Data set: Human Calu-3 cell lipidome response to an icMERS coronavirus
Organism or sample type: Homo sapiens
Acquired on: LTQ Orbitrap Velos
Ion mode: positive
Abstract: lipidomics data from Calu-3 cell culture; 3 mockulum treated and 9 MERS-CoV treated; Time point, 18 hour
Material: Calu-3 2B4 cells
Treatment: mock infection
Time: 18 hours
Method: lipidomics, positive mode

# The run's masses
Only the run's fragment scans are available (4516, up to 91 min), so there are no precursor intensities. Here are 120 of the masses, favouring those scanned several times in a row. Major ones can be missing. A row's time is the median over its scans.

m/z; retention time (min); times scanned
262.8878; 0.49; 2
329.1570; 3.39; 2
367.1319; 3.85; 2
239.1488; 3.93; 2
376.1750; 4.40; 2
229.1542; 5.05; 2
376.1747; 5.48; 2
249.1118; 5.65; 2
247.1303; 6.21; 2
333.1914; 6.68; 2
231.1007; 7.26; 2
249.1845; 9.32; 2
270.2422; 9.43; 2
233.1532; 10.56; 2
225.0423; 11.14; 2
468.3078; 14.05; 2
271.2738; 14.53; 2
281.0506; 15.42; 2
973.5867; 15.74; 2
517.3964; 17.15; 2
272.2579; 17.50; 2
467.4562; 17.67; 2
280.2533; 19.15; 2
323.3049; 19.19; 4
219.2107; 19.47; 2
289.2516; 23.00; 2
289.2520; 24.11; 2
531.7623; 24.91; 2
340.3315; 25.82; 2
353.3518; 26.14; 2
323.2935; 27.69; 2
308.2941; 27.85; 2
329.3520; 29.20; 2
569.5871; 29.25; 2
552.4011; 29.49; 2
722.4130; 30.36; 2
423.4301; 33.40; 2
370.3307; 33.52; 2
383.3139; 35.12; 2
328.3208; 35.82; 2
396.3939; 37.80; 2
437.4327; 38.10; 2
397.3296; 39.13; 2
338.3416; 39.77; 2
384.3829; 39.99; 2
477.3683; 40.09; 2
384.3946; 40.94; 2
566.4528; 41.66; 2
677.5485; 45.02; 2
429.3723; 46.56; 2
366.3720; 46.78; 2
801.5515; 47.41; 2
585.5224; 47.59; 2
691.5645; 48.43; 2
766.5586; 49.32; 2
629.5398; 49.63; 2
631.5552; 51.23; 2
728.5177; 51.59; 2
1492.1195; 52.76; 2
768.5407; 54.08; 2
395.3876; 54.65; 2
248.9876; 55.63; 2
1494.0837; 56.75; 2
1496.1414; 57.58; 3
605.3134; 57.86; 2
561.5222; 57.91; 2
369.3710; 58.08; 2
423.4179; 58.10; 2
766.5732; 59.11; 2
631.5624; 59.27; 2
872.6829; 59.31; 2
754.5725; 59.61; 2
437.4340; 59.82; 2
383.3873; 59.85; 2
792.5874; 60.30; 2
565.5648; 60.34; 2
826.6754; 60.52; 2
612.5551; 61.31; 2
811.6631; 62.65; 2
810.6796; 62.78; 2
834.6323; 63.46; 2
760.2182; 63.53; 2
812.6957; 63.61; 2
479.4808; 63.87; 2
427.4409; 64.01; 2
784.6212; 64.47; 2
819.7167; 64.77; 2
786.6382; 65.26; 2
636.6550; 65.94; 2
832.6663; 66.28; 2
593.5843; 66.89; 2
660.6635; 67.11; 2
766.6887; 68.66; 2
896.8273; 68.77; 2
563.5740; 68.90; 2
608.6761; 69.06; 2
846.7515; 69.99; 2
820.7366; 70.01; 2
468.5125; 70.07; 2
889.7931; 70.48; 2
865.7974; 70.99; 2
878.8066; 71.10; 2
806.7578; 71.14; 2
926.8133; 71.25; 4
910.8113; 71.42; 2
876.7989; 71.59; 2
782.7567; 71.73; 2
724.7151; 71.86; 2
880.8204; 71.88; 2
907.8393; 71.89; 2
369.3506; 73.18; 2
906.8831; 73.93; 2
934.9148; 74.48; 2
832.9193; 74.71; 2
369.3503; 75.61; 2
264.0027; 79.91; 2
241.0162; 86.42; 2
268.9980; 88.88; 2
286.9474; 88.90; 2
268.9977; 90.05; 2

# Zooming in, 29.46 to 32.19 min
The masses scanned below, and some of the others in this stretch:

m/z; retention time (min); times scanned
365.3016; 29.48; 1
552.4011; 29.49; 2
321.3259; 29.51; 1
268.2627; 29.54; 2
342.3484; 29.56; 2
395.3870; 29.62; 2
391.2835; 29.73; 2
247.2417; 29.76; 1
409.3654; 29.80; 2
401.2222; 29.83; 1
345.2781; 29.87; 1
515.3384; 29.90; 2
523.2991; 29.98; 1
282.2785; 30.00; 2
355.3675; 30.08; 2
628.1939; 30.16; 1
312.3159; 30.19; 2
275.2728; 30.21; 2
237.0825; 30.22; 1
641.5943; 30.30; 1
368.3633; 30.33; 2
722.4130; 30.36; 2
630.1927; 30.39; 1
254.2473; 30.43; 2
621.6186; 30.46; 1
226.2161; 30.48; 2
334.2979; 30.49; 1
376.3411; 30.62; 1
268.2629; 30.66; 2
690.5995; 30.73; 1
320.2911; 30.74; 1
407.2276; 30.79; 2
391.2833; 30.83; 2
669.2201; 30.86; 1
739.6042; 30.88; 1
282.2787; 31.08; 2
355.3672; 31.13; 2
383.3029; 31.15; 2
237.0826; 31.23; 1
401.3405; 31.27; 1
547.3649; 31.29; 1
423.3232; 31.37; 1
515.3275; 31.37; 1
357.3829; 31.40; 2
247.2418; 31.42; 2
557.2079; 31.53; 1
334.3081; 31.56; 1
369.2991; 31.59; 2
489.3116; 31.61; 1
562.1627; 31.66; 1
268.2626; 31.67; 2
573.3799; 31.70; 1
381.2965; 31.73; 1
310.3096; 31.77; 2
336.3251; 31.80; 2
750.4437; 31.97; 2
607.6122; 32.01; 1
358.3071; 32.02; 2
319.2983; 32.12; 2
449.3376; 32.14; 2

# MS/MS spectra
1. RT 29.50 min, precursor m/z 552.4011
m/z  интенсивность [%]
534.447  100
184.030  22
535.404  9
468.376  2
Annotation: Composition C28H59NO7P+; not identified further. A better scan would help confirm this. Some main peaks are unassigned, so the spectrum may be mixed.

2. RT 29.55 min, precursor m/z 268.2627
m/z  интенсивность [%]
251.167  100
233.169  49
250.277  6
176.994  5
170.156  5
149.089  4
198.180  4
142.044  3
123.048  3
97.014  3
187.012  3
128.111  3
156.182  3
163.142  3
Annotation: Composition C17H34NO+; not identified further. A better scan would help confirm this. Some main peaks are unassigned, so the spectrum may be mixed.

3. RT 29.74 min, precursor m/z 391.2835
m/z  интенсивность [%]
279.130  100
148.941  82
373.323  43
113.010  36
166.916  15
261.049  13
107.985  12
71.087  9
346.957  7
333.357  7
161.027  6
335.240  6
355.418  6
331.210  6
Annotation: Ion formula probably C24H39O4+. Some main peaks are unassigned, so the spectrum may be mixed.

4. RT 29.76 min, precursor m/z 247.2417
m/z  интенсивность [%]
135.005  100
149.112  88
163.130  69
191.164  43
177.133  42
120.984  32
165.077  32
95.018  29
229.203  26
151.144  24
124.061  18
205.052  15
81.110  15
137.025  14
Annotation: Composition C18H31+; not identified further. A better scan would help confirm this. Some main peaks are unassigned, so the spectrum may be mixed.

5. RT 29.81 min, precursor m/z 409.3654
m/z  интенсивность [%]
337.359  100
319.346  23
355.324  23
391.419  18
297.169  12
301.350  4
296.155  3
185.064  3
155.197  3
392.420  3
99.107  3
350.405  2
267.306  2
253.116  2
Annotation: Composition C26H49O3+; not identified further. A better scan would help confirm this. Some main peaks are unassigned, so the spectrum may be mixed.

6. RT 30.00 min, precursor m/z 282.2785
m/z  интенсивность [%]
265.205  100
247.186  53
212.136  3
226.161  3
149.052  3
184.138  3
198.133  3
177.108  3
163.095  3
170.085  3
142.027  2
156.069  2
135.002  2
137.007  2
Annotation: Ion formula probably C18H36NO+. A better scan would help confirm this. Some main peaks are unassigned, so the spectrum may be mixed.

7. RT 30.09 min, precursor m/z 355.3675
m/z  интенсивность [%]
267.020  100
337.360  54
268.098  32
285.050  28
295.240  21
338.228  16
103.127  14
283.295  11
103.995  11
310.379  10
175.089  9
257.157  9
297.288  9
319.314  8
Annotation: Likely siloxane background ion. A better scan would help confirm this.

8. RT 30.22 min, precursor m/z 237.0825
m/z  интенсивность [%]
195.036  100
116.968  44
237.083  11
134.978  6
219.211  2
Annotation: Likely inorganic or metal-containing ion.

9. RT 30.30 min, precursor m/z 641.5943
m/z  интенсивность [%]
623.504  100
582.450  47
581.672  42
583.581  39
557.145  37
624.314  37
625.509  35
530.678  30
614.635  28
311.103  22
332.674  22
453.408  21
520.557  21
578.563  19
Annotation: Composition C40H78N2NaO2+; not identified further. This ion alone may not settle the call.

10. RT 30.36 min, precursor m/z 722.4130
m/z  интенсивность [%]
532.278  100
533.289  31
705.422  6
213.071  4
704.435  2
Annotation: [M+Na]+ of C42H57N3O6; best candidate, uncertain: Antioxidant TH-1790, Cc1cc(C(C)(C)C)c(O)c(C)c1Cn1c(=O)n(Cc2c(C)cc(C(C)(C)C)c(O)c2C)c(=O)n(Cc2c(C)cc(C(C)(C)C)c(O)c2C)c1=O. Likely class: Benzene and substituted derivatives. A better scan would help confirm this.
Candidates for C42H57N3O6 [M+Na]+, with the chance of each: Antioxidant TH-1790, Cc1cc(C(C)(C)C)c(O)c(C)c1Cn1c(=O)n(Cc2c(C)cc(C(C)(C)C)c(O)c2C)c(=O)n(Cc2c(C)cc(C(C)(C)C)c(O)c2C)c1=O (53%) | CCc1cc(Cn2c(=O)n(Cc3cc(CC)c(O)c(C(C)(C)C)c3)c(=O)n(Cc3cc(CC)c(O)c(C(C)(C)C)c3)c2=O)cc(C(C)(C)C)c1O (3%) | CC(C)c1cc(Cn2c(=O)n(Cc3cc(C(C)C)c(O)c(C(C)C)c3)c(=O)n(Cc3cc(C(C)C)c(O)c(C(C)C)c3)c2=O)cc(C(C)C)c1O (3%) | none of these (41%)

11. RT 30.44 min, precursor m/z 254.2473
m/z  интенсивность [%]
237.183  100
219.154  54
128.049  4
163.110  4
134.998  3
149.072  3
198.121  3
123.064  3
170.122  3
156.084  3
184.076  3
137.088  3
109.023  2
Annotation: Composition C16H32NO+; not identified further. A better scan would help confirm this. Some main peaks are unassigned, so the spectrum may be mixed.

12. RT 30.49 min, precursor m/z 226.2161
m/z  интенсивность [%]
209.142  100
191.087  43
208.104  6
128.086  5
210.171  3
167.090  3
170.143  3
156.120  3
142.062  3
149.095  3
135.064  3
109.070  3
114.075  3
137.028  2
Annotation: Composition C14H28NO+; not identified further. A better scan would help confirm this. Some main peaks are unassigned, so the spectrum may be mixed.

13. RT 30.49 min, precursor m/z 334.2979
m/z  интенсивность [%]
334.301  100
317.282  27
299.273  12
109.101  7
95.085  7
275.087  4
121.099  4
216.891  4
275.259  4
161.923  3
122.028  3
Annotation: Small ions: 109.101 C8H13+, 95.085 C7H11+. No confident formula. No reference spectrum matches.

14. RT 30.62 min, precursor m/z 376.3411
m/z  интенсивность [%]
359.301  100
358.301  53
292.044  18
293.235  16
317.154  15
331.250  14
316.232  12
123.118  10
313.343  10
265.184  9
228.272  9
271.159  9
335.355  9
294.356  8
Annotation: Ion formula probably C21H46NO4+.

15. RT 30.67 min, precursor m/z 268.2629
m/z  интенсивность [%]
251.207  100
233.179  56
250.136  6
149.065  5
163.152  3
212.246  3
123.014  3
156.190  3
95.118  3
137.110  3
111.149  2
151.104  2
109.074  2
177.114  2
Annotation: Composition C17H34NO+; not identified further. A better scan would help confirm this. Some main peaks are unassigned, so the spectrum may be mixed.

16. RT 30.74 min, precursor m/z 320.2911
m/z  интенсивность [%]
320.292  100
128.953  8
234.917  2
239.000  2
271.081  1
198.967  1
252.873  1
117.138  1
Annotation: Ion formula probably C19H39NNaO+. This ion alone may not settle the call.

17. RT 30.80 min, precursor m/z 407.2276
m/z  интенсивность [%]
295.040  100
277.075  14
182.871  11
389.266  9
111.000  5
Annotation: Composition C20H39O4S2+; not identified further. A better scan would help confirm this. Some main peaks are unassigned, so the spectrum may be mixed.

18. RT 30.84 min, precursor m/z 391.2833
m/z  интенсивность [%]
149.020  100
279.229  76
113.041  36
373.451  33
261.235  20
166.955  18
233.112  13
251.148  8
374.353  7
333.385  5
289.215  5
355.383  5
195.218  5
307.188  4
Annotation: Ion formula probably C24H39O4+. Some main peaks are unassigned, so the spectrum may be mixed.

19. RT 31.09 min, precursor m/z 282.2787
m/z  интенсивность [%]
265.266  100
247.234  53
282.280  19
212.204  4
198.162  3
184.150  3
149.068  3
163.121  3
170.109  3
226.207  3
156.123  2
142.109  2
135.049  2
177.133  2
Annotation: Ion formula probably C18H36NO+. Some main peaks are unassigned, so the spectrum may be mixed.

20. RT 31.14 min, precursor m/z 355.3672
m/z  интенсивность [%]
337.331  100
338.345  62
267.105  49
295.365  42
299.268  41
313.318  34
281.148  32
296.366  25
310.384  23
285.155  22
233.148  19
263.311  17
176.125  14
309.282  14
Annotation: Likely siloxane background ion. A better scan would help confirm this.

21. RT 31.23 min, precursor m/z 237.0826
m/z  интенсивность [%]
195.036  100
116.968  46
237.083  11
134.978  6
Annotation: Likely inorganic or metal-containing ion.

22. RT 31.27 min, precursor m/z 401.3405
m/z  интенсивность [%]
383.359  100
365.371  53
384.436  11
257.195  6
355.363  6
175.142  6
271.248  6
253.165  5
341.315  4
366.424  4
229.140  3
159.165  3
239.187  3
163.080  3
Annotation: Ion formula probably C27H45O2+. A better scan would help confirm this. Some main peaks are unassigned, so the spectrum may be mixed.

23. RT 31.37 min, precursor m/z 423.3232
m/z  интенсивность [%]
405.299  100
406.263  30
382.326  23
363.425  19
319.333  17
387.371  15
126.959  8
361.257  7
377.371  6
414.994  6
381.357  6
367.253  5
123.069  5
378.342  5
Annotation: Ion formula probably C27H44NaO2+. This ion alone may not settle the call.

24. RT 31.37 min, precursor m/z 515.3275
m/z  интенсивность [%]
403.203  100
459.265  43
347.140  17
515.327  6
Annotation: Likely formula C31H47O4P ([M+H]+, ion C31H48O4P+).
Peak formulas, by exact mass: 515.327: C31H48O4P+ precursor | 459.265: C27H40O4P+ (C4H8 lost) | 403.203: C23H32O4P+ (C8H16 lost) | 347.140: C19H24O4P+ (C12H24 lost)

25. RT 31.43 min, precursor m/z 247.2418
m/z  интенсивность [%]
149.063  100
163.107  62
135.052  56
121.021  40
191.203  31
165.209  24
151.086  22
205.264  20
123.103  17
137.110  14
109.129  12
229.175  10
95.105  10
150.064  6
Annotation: Composition C18H31+; not identified further. A better scan would help confirm this. Some main peaks are unassigned, so the spectrum may be mixed.

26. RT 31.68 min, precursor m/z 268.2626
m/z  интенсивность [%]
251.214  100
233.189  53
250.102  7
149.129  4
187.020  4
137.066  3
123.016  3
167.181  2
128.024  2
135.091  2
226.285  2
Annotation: Composition C17H34NO+; not identified further. A better scan would help confirm this. Some main peaks are unassigned, so the spectrum may be mixed.

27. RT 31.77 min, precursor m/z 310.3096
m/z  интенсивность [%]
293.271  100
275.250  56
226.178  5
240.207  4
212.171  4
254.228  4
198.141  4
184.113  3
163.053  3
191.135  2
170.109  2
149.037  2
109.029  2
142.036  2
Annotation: Ion formula probably C20H40NO+.

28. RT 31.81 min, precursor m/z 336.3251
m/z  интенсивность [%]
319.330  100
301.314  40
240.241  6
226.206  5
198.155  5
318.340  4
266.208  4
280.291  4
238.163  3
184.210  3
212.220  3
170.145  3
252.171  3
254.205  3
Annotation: Composition C22H42NO+; not identified further. A better scan would help confirm this. Some main peaks are unassigned, so the spectrum may be mixed.

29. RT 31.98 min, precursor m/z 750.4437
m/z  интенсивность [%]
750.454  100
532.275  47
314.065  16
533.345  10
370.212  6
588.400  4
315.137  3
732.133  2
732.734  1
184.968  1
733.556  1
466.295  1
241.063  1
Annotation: Ion formula probably C44H61N3NaO6+. A better scan would help confirm this.

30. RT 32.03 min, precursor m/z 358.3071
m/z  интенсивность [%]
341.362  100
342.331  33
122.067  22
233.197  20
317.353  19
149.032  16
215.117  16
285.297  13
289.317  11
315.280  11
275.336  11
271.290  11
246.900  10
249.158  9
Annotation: Composition C22H41NNaO+; not identified further. This ion alone may not settle the call. Some main peaks are unassigned, so the spectrum may be mixed.

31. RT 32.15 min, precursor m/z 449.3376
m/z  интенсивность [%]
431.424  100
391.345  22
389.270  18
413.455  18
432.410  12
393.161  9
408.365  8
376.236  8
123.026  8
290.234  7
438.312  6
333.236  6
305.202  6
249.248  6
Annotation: Ion formula probably C26H45N2O4+. A better scan would help confirm this.

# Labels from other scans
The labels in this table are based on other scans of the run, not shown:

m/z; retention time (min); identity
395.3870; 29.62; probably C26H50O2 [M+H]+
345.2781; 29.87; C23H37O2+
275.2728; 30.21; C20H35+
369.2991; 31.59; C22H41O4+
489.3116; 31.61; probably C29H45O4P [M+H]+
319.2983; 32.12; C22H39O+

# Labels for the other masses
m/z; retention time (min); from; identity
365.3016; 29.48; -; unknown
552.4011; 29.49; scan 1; probably C28H59NO7P+ (the spectrum may be mixed)
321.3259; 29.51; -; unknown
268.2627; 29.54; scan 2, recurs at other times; probably C17H34NO+ (the spectrum may be mixed) (perhaps background, or a peak's tail)
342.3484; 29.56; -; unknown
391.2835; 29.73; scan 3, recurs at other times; tentatively C24H39O4+ (the spectrum may be mixed) (perhaps background, or a peak's tail)
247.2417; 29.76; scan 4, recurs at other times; probably C18H31+ (the spectrum may be mixed) (perhaps background, or a peak's tail)
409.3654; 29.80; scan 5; probably C26H49O3+ (the spectrum may be mixed)
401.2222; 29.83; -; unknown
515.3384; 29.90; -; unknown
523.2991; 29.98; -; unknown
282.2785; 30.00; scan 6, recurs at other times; tentatively C18H36NO+ (the spectrum may be mixed) (perhaps background, or a peak's tail)
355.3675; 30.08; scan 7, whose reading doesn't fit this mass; unknown
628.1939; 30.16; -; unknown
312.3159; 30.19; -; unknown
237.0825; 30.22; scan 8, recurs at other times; probably an inorganic or metal-containing ion (perhaps background, or a peak's tail)
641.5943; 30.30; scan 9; probably C40H78N2NaO2+
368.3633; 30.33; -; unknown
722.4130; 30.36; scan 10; tentatively Antioxidant TH-1790, C42H57N3O6 [M+Na]+, usually a lab contaminant
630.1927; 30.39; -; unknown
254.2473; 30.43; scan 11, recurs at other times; probably C16H32NO+ (the spectrum may be mixed) (perhaps background, or a peak's tail)
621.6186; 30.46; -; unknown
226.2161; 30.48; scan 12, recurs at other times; probably C14H28NO+ (the spectrum may be mixed) (perhaps background, or a peak's tail)
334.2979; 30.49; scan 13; unknown
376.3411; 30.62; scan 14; tentatively C21H46NO4+
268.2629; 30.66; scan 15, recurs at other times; probably C17H34NO+ (the spectrum may be mixed) (perhaps background, or a peak's tail)
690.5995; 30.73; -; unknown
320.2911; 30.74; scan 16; tentatively C19H39NNaO+
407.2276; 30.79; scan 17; probably C20H39O4S2+ (the spectrum may be mixed)
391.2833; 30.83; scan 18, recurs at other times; tentatively C24H39O4+ (the spectrum may be mixed) (perhaps background, or a peak's tail)
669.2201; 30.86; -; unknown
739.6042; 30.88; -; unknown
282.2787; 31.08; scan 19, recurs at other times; tentatively C18H36NO+ (the spectrum may be mixed) (perhaps background, or a peak's tail)
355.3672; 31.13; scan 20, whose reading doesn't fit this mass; unknown
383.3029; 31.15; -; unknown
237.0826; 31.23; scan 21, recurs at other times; probably an inorganic or metal-containing ion (perhaps background, or a peak's tail)
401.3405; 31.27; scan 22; tentatively C27H45O2+ (the spectrum may be mixed)
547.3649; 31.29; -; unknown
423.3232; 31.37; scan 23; tentatively C27H44NaO2+
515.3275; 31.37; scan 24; probably C31H47O4P [M+H]+
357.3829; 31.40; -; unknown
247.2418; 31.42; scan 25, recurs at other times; probably C18H31+ (the spectrum may be mixed) (perhaps background, or a peak's tail)
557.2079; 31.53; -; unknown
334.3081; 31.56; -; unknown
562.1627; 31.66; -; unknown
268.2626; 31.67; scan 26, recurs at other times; probably C17H34NO+ (the spectrum may be mixed) (perhaps background, or a peak's tail)
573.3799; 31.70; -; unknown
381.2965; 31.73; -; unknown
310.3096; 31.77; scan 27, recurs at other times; tentatively C20H40NO+ (perhaps background, or a peak's tail)
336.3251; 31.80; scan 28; probably C22H42NO+ (the spectrum may be mixed)
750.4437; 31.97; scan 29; tentatively C44H61N3NaO6+
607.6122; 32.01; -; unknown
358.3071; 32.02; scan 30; probably C22H41NNaO+ (the spectrum may be mixed)
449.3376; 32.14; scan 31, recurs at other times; tentatively C26H45N2O4+ (perhaps background, or a peak's tail)